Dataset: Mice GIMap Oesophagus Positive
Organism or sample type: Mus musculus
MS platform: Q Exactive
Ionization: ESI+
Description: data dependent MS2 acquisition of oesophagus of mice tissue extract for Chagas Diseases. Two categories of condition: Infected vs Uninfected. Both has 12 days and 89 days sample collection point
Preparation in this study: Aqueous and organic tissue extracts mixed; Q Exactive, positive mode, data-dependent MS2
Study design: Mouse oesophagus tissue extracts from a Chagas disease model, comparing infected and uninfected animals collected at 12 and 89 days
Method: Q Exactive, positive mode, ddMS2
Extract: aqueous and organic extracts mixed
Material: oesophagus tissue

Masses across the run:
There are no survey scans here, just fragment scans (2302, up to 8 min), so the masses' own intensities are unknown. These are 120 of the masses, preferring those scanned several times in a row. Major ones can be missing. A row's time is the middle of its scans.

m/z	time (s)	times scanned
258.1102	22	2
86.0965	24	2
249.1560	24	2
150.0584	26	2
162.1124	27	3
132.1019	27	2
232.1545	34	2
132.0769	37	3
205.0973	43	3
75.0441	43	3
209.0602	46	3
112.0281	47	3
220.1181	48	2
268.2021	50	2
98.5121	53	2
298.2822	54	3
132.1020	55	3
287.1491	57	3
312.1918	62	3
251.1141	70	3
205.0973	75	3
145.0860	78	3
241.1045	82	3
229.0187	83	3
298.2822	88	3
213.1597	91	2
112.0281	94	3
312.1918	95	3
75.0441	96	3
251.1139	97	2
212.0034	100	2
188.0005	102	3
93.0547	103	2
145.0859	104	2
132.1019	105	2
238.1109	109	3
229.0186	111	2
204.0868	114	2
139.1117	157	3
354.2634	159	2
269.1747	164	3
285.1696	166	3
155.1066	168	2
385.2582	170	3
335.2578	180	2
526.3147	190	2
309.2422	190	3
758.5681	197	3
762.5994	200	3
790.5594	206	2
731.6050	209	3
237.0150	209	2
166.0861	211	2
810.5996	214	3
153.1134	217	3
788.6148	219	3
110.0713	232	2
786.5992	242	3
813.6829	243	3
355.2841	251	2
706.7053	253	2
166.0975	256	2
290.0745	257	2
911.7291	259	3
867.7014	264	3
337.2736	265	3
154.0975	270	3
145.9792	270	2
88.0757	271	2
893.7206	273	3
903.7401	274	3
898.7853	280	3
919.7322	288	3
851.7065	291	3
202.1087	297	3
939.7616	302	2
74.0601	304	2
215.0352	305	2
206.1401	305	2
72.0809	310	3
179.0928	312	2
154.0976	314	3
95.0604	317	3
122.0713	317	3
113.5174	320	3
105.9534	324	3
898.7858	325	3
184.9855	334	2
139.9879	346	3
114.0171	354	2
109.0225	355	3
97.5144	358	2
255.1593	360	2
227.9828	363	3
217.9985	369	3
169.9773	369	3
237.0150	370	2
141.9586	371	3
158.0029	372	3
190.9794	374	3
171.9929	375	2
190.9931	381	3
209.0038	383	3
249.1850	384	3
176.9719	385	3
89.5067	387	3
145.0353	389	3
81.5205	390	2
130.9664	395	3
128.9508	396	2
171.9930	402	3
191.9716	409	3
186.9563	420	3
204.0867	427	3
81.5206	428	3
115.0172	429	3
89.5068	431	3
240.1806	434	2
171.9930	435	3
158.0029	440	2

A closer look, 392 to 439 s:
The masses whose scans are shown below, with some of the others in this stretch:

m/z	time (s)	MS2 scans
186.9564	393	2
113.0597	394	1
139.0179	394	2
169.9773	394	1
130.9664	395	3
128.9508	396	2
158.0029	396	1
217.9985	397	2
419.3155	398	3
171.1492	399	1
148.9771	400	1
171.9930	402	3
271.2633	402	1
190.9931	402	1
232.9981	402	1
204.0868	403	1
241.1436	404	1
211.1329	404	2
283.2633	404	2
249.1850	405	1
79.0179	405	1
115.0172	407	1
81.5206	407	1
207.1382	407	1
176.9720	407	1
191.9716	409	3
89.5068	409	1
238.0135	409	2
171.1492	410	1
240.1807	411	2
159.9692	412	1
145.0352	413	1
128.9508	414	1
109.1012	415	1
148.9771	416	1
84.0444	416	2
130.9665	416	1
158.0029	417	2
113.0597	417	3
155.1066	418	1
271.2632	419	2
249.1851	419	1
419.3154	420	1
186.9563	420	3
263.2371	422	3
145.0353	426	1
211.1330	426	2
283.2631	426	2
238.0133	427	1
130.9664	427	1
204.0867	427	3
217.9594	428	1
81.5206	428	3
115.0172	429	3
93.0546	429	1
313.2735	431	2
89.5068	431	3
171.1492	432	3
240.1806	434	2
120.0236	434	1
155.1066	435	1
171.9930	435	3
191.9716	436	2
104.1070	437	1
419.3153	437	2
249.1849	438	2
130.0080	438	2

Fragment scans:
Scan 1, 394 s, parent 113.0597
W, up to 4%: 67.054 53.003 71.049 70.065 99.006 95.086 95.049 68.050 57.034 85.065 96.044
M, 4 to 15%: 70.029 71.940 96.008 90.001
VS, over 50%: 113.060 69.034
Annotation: Ion formula C6H9O2+; adduct and structure open.
Candidates for C6H10O3 [M+H-H2O]+, with the chance of each:
(Hydroxyethyl)methacrylate, C=C(C)C(=O)OCCO 0.33
not listed 0.67
Assigned peaks:
53.003 = C3HO+ loss of C3H8O
67.054 = C5H7+ loss of CH2O2
69.034 = C4H5O+ loss of C2H4O
113.060 = precursor

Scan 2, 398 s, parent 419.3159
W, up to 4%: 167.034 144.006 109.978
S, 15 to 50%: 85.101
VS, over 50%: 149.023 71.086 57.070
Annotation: Best formula C26H42O4 as [M+H]+; not identified further.
Assigned peaks:
57.070 = C4H9+
71.086 = C5H11+
85.101 = C6H13+
149.023 = C8H5O3+

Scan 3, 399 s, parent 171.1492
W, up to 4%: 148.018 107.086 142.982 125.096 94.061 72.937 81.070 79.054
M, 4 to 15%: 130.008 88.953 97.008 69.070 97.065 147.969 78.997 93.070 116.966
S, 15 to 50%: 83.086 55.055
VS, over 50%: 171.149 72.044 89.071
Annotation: C9H19N2O+; most likely C9H18N2O as [M+H]+. No structure assigned.
Candidates for C9H18N2O [M+H]+, with the chance of each:
3-Cyclohexyl-1,1-dimethylurea, CN(C)C(=O)NC1CCCCC1 0.25
not listed 0.75
Assigned peaks:
55.055 = C4H7+ loss of C5H12N2O
69.070 = C5H9+ loss of C4H10N2O
72.044 = C3H6NO+ loss of C6H13N
83.086 = C6H11+ loss of C3H8N2O
89.071 = C3H9N2O+ loss of C6H10
93.070 = C7H9+
97.065 = C6H9O+ loss of C3H10N2
107.086 = C8H11+
125.096 = C8H13O+ loss of CH6N2
171.149 = precursor

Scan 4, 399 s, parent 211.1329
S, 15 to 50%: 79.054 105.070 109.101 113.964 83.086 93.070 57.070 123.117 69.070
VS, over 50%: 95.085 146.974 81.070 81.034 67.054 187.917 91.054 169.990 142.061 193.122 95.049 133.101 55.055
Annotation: Ion formula C12H19O3+; adduct and structure open.
Assigned peaks:
55.055 = C4H7+ loss of C8H12O3
57.070 = C4H9+ loss of C8H10O3
67.054 = C5H7+ loss of C7H12O3
69.070 = C5H9+ loss of C7H10O3
79.054 = C6H7+ loss of C6H12O3
81.034 = C5H5O+ loss of C7H14O2
81.070 = C6H9+ loss of C6H10O3
83.086 = C6H11+ loss of C6H8O3
91.054 = C7H7+ loss of C5H12O3
93.070 = C7H9+ loss of C5H10O3
95.049 = C6H7O+ loss of C6H12O2
95.085 = C7H11+ loss of C5H8O3
105.070 = C8H9+ loss of C4H10O3
109.101 = C8H13+ loss of C4H6O3
123.117 = C9H15+ loss of C3H4O3
133.101 = C10H13+ loss of C2H6O3
193.122 = C12H17O2+ loss of H2O

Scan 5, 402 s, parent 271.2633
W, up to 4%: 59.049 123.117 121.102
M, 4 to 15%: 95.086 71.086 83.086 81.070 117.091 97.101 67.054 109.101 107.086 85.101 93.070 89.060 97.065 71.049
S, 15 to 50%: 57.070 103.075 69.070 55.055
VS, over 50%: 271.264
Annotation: C17H35O2+; most likely C17H34O2 as [M+H]+. No structure assigned. Likely class: Fatty Acyls.
Candidates for C17H34O2 [M+H]+, with the chance of each:
Methyl hexadecanoate, CCCCCCCCCCCCCCCC(=O)OC 0.21
not listed 0.79
Assigned peaks:
55.055 = C4H7+
57.070 = C4H9+
59.049 = C3H7O+
67.054 = C5H7+
69.070 = C5H9+
71.049 = C4H7O+
71.086 = C5H11+
81.070 = C6H9+
83.086 = C6H11+ loss of C11H24O2
85.101 = C6H13+ loss of C11H22O2
93.070 = C7H9+
95.086 = C7H11+
97.065 = C6H9O+
97.101 = C7H13+ loss of C10H22O2
103.075 = C5H11O2+ loss of C12H24
107.086 = C8H11+
109.101 = C8H13+
117.091 = C6H13O2+ loss of C11H22
121.102 = C9H13+
123.117 = C9H15+
271.264 = precursor

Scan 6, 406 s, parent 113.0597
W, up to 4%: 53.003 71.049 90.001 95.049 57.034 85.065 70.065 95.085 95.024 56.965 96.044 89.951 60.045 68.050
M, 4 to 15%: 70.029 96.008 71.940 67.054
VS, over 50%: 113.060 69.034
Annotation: Ion formula C6H9O2+; adduct and structure open.
Candidates for C6H10O3 [M+H-H2O]+, with the chance of each:
(Hydroxyethyl)methacrylate, C=C(C)C(=O)OCCO 0.33
not listed 0.67
Assigned peaks:
53.003 = C3HO+ loss of C3H8O
67.054 = C5H7+ loss of CH2O2
69.034 = C4H5O+ loss of C2H4O
71.049 = C4H7O+ loss of C2H2O
113.060 = precursor

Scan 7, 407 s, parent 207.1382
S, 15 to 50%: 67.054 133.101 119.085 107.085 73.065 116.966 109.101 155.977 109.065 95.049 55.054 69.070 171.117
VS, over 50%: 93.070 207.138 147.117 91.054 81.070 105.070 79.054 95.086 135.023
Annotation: Ion formula C13H19O2+; adduct and structure open.
Assigned peaks:
55.054 = C4H7+ loss of C9H12O2
67.054 = C5H7+ loss of C8H12O2
69.070 = C5H9+ loss of C8H10O2
73.065 = C4H9O+ loss of C9H10O
79.054 = C6H7+ loss of C7H12O2
81.070 = C6H9+ loss of C7H10O2
91.054 = C7H7+ loss of C6H12O2
93.070 = C7H9+ loss of C6H10O2
95.049 = C6H7O+ loss of C7H12O
95.086 = C7H11+ loss of C6H8O2
105.070 = C8H9+ loss of C5H10O2
107.085 = C8H11+ loss of C5H8O2
109.065 = C7H9O+ loss of C6H10O
109.101 = C8H13+ loss of C5H6O2
119.085 = C9H11+ loss of C4H8O2
133.101 = C10H13+ loss of C3H6O2
147.117 = C11H15+ loss of C2H4O2
171.117 = C13H15+ loss of 2 H2O
207.138 = precursor

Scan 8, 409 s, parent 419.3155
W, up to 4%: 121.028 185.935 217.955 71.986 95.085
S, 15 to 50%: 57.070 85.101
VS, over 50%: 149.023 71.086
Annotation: Level 2: Diisononyl phthalate | C26H42O4 | [M+H]+ | O=C(OCCCCCCC(C)C)c1ccccc1C(=O)OCCCCCCC(C)C Regioisomers cannot be ruled out by MS2. Compound class: Benzenoids / Benzene and substituted derivatives.
Assigned peaks:
57.070 = C4H9+
71.086 = C5H11+
85.101 = C6H13+
121.028 = C7H5O2+
149.023 = C8H5O3+

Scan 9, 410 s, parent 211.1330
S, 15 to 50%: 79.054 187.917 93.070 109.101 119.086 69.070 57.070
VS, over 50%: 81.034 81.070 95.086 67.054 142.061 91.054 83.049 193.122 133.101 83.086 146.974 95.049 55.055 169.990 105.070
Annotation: Ion formula C12H19O3+; adduct and structure open.
Assigned peaks:
55.055 = C4H7+ loss of C8H12O3
57.070 = C4H9+ loss of C8H10O3
67.054 = C5H7+ loss of C7H12O3
69.070 = C5H9+ loss of C7H10O3
79.054 = C6H7+ loss of C6H12O3
81.034 = C5H5O+ loss of C7H14O2
81.070 = C6H9+ loss of C6H10O3
83.049 = C5H7O+ loss of C7H12O2
83.086 = C6H11+ loss of C6H8O3
91.054 = C7H7+ loss of C5H12O3
93.070 = C7H9+ loss of C5H10O3
95.049 = C6H7O+ loss of C6H12O2
95.086 = C7H11+ loss of C5H8O3
105.070 = C8H9+ loss of C4H10O3
109.101 = C8H13+ loss of C4H6O3
119.086 = C9H11+ loss of C3H8O3
133.101 = C10H13+ loss of C2H6O3
193.122 = C12H17O2+ loss of H2O

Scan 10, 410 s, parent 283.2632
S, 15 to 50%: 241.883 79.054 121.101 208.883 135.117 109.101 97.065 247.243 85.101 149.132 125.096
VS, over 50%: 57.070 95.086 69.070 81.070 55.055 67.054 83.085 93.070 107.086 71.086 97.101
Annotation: Level 3: C18H34O2 | [M+H]+ | FA 18:1 or isomer.
Assigned peaks:
55.055 = C4H7+
57.070 = C4H9+
67.054 = C5H7+
69.070 = C5H9+
71.086 = C5H11+
79.054 = C6H7+
81.070 = C6H9+
83.085 = C6H11+
85.101 = C6H13+ loss of C12H22O2
93.070 = C7H9+
95.086 = C7H11+ loss of C11H24O2
97.065 = C6H9O+ loss of C12H26O
97.101 = C7H13+ loss of C11H22O2
107.086 = C8H11+
109.101 = C8H13+ loss of C10H22O2
121.101 = C9H13+
125.096 = C8H13O+ loss of C10H22O
135.117 = C10H15+
149.132 = C11H17+
247.243 = C18H31+ loss of 2 H2O

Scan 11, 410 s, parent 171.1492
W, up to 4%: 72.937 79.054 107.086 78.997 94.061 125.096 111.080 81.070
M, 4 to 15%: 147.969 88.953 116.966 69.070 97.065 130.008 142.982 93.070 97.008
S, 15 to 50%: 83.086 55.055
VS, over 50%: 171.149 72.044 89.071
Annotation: C9H19N2O+; most likely C9H18N2O as [M+H]+. No structure assigned.
Candidates for C9H18N2O [M+H]+, with the chance of each:
3-Cyclohexyl-1,1-dimethylurea, CN(C)C(=O)NC1CCCCC1 0.24
not listed 0.76
Assigned peaks:
55.055 = C4H7+ loss of C5H12N2O
69.070 = C5H9+ loss of C4H10N2O
72.044 = C3H6NO+ loss of C6H13N
79.054 = C6H7+
83.086 = C6H11+ loss of C3H8N2O
89.071 = C3H9N2O+ loss of C6H10
93.070 = C7H9+
97.065 = C6H9O+ loss of C3H10N2
171.149 = precursor

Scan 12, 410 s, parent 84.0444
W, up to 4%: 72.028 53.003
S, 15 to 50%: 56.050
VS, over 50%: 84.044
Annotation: C4H6NO+; most likely C4H5NO as [M+H]+. No structure assigned.
Candidates for C4H5NO [M+H]+, with the chance of each:
3-methylideneazetidin-2-one, C=C1CNC1=O 0.07
3-ethenylaziridin-2-one, C=CC1NC1=O 0.04
allyl isocyanate, C=CCN=C=O 0.04
not listed 0.85
Assigned peaks:
56.050 = C3H6N+ loss of CO
84.044 = precursor

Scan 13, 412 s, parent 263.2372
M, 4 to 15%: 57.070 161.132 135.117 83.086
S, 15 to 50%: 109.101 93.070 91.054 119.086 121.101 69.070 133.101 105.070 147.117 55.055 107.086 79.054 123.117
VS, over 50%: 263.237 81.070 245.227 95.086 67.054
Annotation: Ion formula C18H31O+; adduct and structure open. Likely class: Fatty Acyls.
Assigned peaks:
55.055 = C4H7+
57.070 = C4H9+
67.054 = C5H7+ loss of C13H24O
69.070 = C5H9+ loss of C13H22O
79.054 = C6H7+ loss of C12H24O
81.070 = C6H9+ loss of C12H22O
83.086 = C6H11+ loss of C12H20O
91.054 = C7H7+ loss of C11H24O
93.070 = C7H9+ loss of C11H22O
95.086 = C7H11+ loss of C11H20O
105.070 = C8H9+ loss of C10H22O
107.086 = C8H11+ loss of C10H20O
109.101 = C8H13+ loss of C10H18O
119.086 = C9H11+ loss of C9H20O
121.101 = C9H13+ loss of C9H18O
123.117 = C9H15+ loss of C9H16O
133.101 = C10H13+ loss of C8H18O
135.117 = C10H15+ loss of C8H16O
147.117 = C11H15+ loss of C7H16O
161.132 = C12H17+ loss of C6H14O
245.227 = C18H29+ loss of H2O
263.237 = precursor

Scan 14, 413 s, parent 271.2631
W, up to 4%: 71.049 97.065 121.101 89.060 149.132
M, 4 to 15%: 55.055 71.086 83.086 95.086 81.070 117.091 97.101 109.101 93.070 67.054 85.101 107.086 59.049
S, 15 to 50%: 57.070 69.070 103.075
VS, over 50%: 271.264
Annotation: C17H35O2+; most likely C17H34O2 as [M+H]+. No structure assigned.
Candidates for C17H34O2 [M+H]+, with the chance of each:
Methyl hexadecanoate, CCCCCCCCCCCCCCCC(=O)OC 0.21
not listed 0.79
Assigned peaks:
55.055 = C4H7+
57.070 = C4H9+
59.049 = C3H7O+
67.054 = C5H7+
69.070 = C5H9+
71.049 = C4H7O+
71.086 = C5H11+
81.070 = C6H9+
83.086 = C6H11+ loss of C11H24O2
85.101 = C6H13+ loss of C11H22O2
93.070 = C7H9+
95.086 = C7H11+
97.065 = C6H9O+
97.101 = C7H13+ loss of C10H22O2
103.075 = C5H11O2+ loss of C12H24
107.086 = C8H11+
109.101 = C8H13+
117.091 = C6H13O2+ loss of C11H22
121.101 = C9H13+
149.132 = C11H17+
271.264 = precursor

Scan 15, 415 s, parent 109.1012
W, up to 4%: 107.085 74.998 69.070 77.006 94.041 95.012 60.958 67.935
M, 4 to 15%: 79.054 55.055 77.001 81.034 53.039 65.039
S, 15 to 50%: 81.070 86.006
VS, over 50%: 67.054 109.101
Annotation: Tentative composition C8H13+.
Assigned peaks:
53.039 = C4H5+ loss of C4H8
55.055 = C4H7+ loss of C4H6
65.039 = C5H5+ loss of C3H8
67.054 = C5H7+ loss of C3H6
79.054 = C6H7+ loss of C2H6
81.070 = C6H9+ loss of C2H4
109.101 = precursor

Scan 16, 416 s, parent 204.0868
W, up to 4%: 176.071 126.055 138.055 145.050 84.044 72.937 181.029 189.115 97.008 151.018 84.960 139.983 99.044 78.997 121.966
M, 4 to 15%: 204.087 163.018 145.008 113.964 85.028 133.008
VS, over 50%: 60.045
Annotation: Ion formula C8H14NO5+; adduct and structure open.
Candidates, with the chance of each:
N-Acetyl-glucopyranosylamine, CC(=O)NC1OC(CO)C(O)C(O)C1O as [M+H-H2O]+ 0.12
N-acetylglucosamine, CC(=O)NC1C(O)OC(CO)C(O)C1O as [M+H-H2O]+ 0.06
CC(=O)NC1C(O)C2COC(O2)C1O as [M+H]+ 0.06
not listed 0.76
Assigned peaks:
60.045 = C2H6NO+ loss of C6H8O4
85.028 = C4H5O2+ loss of C4H9NO3
204.087 = precursor

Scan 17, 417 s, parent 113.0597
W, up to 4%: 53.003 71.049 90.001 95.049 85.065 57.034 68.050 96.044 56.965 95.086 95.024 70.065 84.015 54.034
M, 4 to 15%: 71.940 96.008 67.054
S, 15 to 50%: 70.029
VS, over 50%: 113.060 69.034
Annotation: Ion formula C6H9O2+; adduct and structure open.
Candidates for C6H10O3 [M+H-H2O]+, with the chance of each:
(Hydroxyethyl)methacrylate, C=C(C)C(=O)OCCO 0.33
not listed 0.67
Assigned peaks:
53.003 = C3HO+ loss of C3H8O
67.054 = C5H7+ loss of CH2O2
69.034 = C4H5O+ loss of C2H4O
71.049 = C4H7O+ loss of C2H2O
113.060 = precursor

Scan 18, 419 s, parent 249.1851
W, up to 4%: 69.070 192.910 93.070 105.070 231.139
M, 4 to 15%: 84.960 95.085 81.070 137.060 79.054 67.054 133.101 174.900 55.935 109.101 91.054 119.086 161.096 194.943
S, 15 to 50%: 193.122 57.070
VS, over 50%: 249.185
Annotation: C16H25O2+; most likely C16H24O2 as [M+H]+. No structure assigned.
Assigned peaks:
57.070 = C4H9+ loss of C12H16O2
67.054 = C5H7+ loss of C11H18O2
69.070 = C5H9+ loss of C11H16O2
79.054 = C6H7+ loss of C10H18O2
81.070 = C6H9+ loss of C10H16O2
91.054 = C7H7+ loss of C9H18O2
93.070 = C7H9+ loss of C9H16O2
95.085 = C7H11+ loss of C9H14O2
105.070 = C8H9+ loss of C8H16O2
109.101 = C8H13+ loss of C8H12O2
119.086 = C9H11+ loss of C7H14O2
133.101 = C10H13+ loss of C6H12O2
137.060 = C8H9O2+ loss of C8H16
161.096 = C11H13O+ loss of C5H12O
193.122 = C12H17O2+ loss of C4H8
249.185 = precursor

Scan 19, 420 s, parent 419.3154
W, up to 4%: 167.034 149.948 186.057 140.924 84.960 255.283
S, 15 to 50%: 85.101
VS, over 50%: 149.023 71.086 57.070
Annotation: Formula only (level 4): C26H42O4, [M+H]+.
Assigned peaks:
57.070 = C4H9+
71.086 = C5H11+
85.101 = C6H13+
149.023 = C8H5O3+

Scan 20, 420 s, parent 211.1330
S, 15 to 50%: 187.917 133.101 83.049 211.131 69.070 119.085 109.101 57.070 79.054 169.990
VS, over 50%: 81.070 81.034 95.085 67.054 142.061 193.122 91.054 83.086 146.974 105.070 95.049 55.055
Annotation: Ion formula C12H19O3+; adduct and structure open.
Assigned peaks:
55.055 = C4H7+ loss of C8H12O3
57.070 = C4H9+ loss of C8H10O3
67.054 = C5H7+ loss of C7H12O3
69.070 = C5H9+ loss of C7H10O3
79.054 = C6H7+ loss of C6H12O3
81.034 = C5H5O+ loss of C7H14O2
81.070 = C6H9+ loss of C6H10O3
83.049 = C5H7O+ loss of C7H12O2
83.086 = C6H11+ loss of C6H8O3
91.054 = C7H7+ loss of C5H12O3
95.049 = C6H7O+ loss of C6H12O2
95.085 = C7H11+ loss of C5H8O3
105.070 = C8H9+ loss of C4H10O3
109.101 = C8H13+ loss of C4H6O3
119.085 = C9H11+ loss of C3H8O3
133.101 = C10H13+ loss of C2H6O3
193.122 = C12H17O2+ loss of H2O
211.131 = precursor

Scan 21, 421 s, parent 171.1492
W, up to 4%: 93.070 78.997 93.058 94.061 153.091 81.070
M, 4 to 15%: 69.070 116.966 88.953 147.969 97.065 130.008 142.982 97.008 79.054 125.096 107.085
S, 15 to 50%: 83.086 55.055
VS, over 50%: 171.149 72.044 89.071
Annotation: C9H19N2O+; most likely C9H18N2O as [M+H]+. No structure assigned.
Candidates for C9H18N2O [M+H]+, with the chance of each:
3-Cyclohexyl-1,1-dimethylurea, CN(C)C(=O)NC1CCCCC1 0.24
not listed 0.76
Assigned peaks:
55.055 = C4H7+ loss of C5H12N2O
69.070 = C5H9+ loss of C4H10N2O
72.044 = C3H6NO+ loss of C6H13N
79.054 = C6H7+
83.086 = C6H11+ loss of C3H8N2O
89.071 = C3H9N2O+ loss of C6H10
93.070 = C7H9+
97.065 = C6H9O+ loss of C3H10N2
107.085 = C8H11+
125.096 = C8H13O+ loss of CH6N2
171.149 = precursor

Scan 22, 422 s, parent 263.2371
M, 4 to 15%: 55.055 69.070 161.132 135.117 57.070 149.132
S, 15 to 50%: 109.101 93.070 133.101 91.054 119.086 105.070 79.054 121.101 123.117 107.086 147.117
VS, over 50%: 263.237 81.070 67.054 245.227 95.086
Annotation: Ion formula C18H31O+; adduct and structure open. Likely class: Fatty Acyls.
Assigned peaks:
55.055 = C4H7+
57.070 = C4H9+
67.054 = C5H7+ loss of C13H24O
69.070 = C5H9+ loss of C13H22O
79.054 = C6H7+ loss of C12H24O
81.070 = C6H9+ loss of C12H22O
91.054 = C7H7+ loss of C11H24O
93.070 = C7H9+ loss of C11H22O
95.086 = C7H11+ loss of C11H20O
105.070 = C8H9+ loss of C10H22O
107.086 = C8H11+ loss of C10H20O
109.101 = C8H13+ loss of C10H18O
119.086 = C9H11+ loss of C9H20O
121.101 = C9H13+ loss of C9H18O
123.117 = C9H15+ loss of C9H16O
133.101 = C10H13+ loss of C8H18O
135.117 = C10H15+ loss of C8H16O
147.117 = C11H15+ loss of C7H16O
149.132 = C11H17+ loss of C7H14O
161.132 = C12H17+ loss of C6H14O
245.227 = C18H29+ loss of H2O
263.237 = precursor

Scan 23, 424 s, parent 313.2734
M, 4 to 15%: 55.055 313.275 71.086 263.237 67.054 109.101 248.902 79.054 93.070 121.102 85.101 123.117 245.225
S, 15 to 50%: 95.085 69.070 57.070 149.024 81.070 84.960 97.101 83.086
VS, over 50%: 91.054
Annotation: Ion formula C19H37O3+; adduct and structure open.
Assigned peaks:
55.055 = C4H7+
57.070 = C4H9+
67.054 = C5H7+
69.070 = C5H9+
71.086 = C5H11+
79.054 = C6H7+
81.070 = C6H9+
83.086 = C6H11+
85.101 = C6H13+
91.054 = C7H7+
93.070 = C7H9+
95.085 = C7H11+
97.101 = C7H13+
109.101 = C8H13+
121.102 = C9H13+
123.117 = C9H15+ loss of C10H22O3
263.237 = C18H31O+
313.275 = precursor

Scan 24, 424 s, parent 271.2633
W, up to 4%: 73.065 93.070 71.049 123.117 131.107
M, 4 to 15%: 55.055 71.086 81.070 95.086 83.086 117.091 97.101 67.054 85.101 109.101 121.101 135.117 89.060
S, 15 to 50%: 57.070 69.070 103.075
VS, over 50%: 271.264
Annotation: C17H35O2+; most likely C17H34O2 as [M+H]+. No structure assigned. Likely class: Fatty Acyls.
Candidates for C17H34O2 [M+H]+, with the chance of each:
Methyl hexadecanoate, CCCCCCCCCCCCCCCC(=O)OC 0.21
not listed 0.79
Assigned peaks:
55.055 = C4H7+
57.070 = C4H9+
67.054 = C5H7+
69.070 = C5H9+
71.049 = C4H7O+
71.086 = C5H11+
73.065 = C4H9O+ loss of C13H26O
81.070 = C6H9+
83.086 = C6H11+ loss of C11H24O2
85.101 = C6H13+ loss of C11H22O2
93.070 = C7H9+
95.086 = C7H11+
97.101 = C7H13+ loss of C10H22O2
103.075 = C5H11O2+ loss of C12H24
109.101 = C8H13+
117.091 = C6H13O2+ loss of C11H22
121.101 = C9H13+
123.117 = C9H15+
131.107 = C7H15O2+ loss of C10H20
135.117 = C10H15+
271.264 = precursor

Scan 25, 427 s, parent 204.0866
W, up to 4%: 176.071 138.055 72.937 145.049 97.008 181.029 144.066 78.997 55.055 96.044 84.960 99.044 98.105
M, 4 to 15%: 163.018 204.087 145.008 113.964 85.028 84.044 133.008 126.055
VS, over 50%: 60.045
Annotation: Ion formula C8H14NO5+; adduct and structure open.
Candidates, with the chance of each:
N-Acetyl-glucopyranosylamine, CC(=O)NC1OC(CO)C(O)C(O)C1O as [M+H-H2O]+ 0.12
N-acetylglucosamine, CC(=O)NC1C(O)OC(CO)C(O)C1O as [M+H-H2O]+ 0.06
CC(=O)NC1C(O)C2COC(O2)C1O as [M+H]+ 0.06
not listed 0.76
Assigned peaks:
60.045 = C2H6NO+ loss of C6H8O4
84.044 = C4H6NO+ loss of C4H8O4
85.028 = C4H5O2+ loss of C4H9NO3
126.055 = C6H8NO2+ loss of C2H6O3
204.087 = precursor

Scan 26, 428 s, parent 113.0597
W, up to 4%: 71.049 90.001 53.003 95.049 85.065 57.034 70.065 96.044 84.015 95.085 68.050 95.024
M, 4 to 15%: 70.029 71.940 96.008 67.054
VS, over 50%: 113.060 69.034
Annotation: Ion formula C6H9O2+; adduct and structure open.
Candidates for C6H10O3 [M+H-H2O]+, with the chance of each:
(Hydroxyethyl)methacrylate, C=C(C)C(=O)OCCO 0.33
not listed 0.67
Assigned peaks:
53.003 = C3HO+ loss of C3H8O
67.054 = C5H7+ loss of CH2O2
69.034 = C4H5O+ loss of C2H4O
71.049 = C4H7O+ loss of C2H2O
113.060 = precursor

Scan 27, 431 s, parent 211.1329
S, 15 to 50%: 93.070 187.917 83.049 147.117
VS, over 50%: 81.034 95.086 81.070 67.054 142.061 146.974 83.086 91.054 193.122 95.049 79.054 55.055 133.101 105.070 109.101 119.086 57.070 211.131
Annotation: C12H18O3, [M+H]+: Jasmonic acid or an isomer (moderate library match). CCC=CCC1C(=O)CCC1CC(=O)O. Class: Fatty Acyls.
Assigned peaks:
55.055 = C4H7+ loss of C8H12O3
57.070 = C4H9+ loss of C8H10O3
67.054 = C5H7+ loss of C7H12O3
79.054 = C6H7+ loss of C6H12O3
81.034 = C5H5O+ loss of C7H14O2
81.070 = C6H9+ loss of C6H10O3
83.049 = C5H7O+ loss of C7H12O2
83.086 = C6H11+ loss of C6H8O3
91.054 = C7H7+ loss of C5H12O3
93.070 = C7H9+ loss of C5H10O3
95.049 = C6H7O+ loss of C6H12O2
95.086 = C7H11+ loss of C5H8O3
105.070 = C8H9+ loss of C4H10O3
109.101 = C8H13+ loss of C4H6O3
119.086 = C9H11+ loss of C3H8O3
133.101 = C10H13+ loss of C2H6O3
147.117 = C11H15+ loss of CH2O2 + H2O
211.131 = precursor

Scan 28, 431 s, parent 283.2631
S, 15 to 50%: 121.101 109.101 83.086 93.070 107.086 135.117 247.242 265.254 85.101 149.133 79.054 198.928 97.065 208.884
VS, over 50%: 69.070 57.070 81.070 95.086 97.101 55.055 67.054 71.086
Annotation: FA 18:1, C18H34O2, [M+H]+ (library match). Compound class: fatty acid.
Assigned peaks:
55.055 = C4H7+
57.070 = C4H9+
67.054 = C5H7+
69.070 = C5H9+
71.086 = C5H11+
79.054 = C6H7+
81.070 = C6H9+
83.086 = C6H11+
85.101 = C6H13+ loss of C12H22O2
93.070 = C7H9+
95.086 = C7H11+ loss of C11H24O2
97.065 = C6H9O+ loss of C12H26O
97.101 = C7H13+ loss of C11H22O2
107.086 = C8H11+
109.101 = C8H13+ loss of C10H22O2
121.101 = C9H13+
135.117 = C10H15+
149.133 = C11H17+
247.242 = C18H31+ loss of 2 H2O
265.254 = C18H33O+ loss of H2O

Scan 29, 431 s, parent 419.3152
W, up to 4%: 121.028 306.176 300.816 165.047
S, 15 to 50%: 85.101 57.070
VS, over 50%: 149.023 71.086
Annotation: Level 4: C26H43O4+.
Assigned peaks:
57.070 = C4H9+
71.086 = C5H11+
85.101 = C6H13+
149.023 = C8H5O3+

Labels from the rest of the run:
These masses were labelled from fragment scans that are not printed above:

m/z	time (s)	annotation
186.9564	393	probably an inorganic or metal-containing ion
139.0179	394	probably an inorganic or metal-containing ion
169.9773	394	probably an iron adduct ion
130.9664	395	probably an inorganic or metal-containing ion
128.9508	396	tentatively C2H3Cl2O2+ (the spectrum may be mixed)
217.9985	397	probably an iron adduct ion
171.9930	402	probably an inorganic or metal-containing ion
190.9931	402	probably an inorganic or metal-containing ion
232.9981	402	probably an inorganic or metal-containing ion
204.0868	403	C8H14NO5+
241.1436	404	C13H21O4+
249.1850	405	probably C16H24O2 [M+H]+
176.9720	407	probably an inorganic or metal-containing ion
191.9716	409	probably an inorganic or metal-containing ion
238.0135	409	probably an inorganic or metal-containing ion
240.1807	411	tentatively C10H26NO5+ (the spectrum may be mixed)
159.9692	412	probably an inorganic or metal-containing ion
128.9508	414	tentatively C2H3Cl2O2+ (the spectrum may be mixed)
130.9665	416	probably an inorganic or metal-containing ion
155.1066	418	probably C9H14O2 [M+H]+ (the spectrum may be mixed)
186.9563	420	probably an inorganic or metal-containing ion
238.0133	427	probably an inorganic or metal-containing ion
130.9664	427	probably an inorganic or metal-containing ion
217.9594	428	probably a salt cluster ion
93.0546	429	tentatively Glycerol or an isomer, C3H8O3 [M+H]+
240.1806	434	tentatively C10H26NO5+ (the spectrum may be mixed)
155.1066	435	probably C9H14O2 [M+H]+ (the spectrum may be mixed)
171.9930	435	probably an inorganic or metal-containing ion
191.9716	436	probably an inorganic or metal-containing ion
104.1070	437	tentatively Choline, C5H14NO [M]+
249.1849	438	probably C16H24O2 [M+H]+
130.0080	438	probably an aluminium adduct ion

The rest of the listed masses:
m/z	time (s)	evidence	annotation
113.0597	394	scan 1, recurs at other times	C6H9O2+ (perhaps background, or a peak's tail)
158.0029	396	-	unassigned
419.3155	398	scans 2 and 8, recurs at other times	putatively Diisononyl phthalate or an isomer, C26H42O4 [M+H]+, usually a lab contaminant (perhaps background, or a peak's tail)
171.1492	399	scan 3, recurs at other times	probably C9H18N2O [M+H]+ (perhaps background, or a peak's tail)
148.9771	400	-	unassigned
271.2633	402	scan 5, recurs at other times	probably C17H34O2 [M+H]+ (perhaps background, or a peak's tail)
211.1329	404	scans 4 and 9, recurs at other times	C12H19O3+ (perhaps background, or a peak's tail)
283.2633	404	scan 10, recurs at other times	tentatively FA 18:1 or an isomer, C18H34O2 [M+H]+ (perhaps background, or a peak's tail)
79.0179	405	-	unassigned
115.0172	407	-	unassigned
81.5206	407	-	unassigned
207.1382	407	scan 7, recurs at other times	C13H19O2+ (perhaps background, or a peak's tail)
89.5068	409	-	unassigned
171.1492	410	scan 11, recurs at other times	probably C9H18N2O [M+H]+ (perhaps background, or a peak's tail)
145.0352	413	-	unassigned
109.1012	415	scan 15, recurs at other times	tentatively C8H13+ (perhaps background, or a peak's tail)
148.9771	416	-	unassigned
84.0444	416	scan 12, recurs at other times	probably C4H5NO [M+H]+ (perhaps background, or a peak's tail)
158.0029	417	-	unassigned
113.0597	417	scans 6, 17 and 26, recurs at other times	C6H9O2+ (perhaps background, or a peak's tail)
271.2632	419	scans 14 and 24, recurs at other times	probably C17H34O2 [M+H]+ (perhaps background, or a peak's tail)
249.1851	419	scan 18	probably C16H24O2 [M+H]+
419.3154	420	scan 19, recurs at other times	probably C26H42O4 [M+H]+ (perhaps background, or a peak's tail)
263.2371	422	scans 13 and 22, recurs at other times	C18H31O+ (perhaps background, or a peak's tail)
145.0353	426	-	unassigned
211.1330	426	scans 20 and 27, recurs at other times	tentatively Jasmonic acid or an isomer, C12H18O3 [M+H]+ (perhaps background, or a peak's tail)
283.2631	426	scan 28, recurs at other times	putatively FA 18:1, C18H34O2 [M+H]+ (perhaps background, or a peak's tail)
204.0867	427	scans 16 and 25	C8H14NO5+
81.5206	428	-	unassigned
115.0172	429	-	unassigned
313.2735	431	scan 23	C19H37O3+
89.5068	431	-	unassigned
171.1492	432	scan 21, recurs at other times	probably C9H18N2O [M+H]+ (perhaps background, or a peak's tail)
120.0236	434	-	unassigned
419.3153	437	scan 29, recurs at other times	C26H43O4+ (perhaps background, or a peak's tail)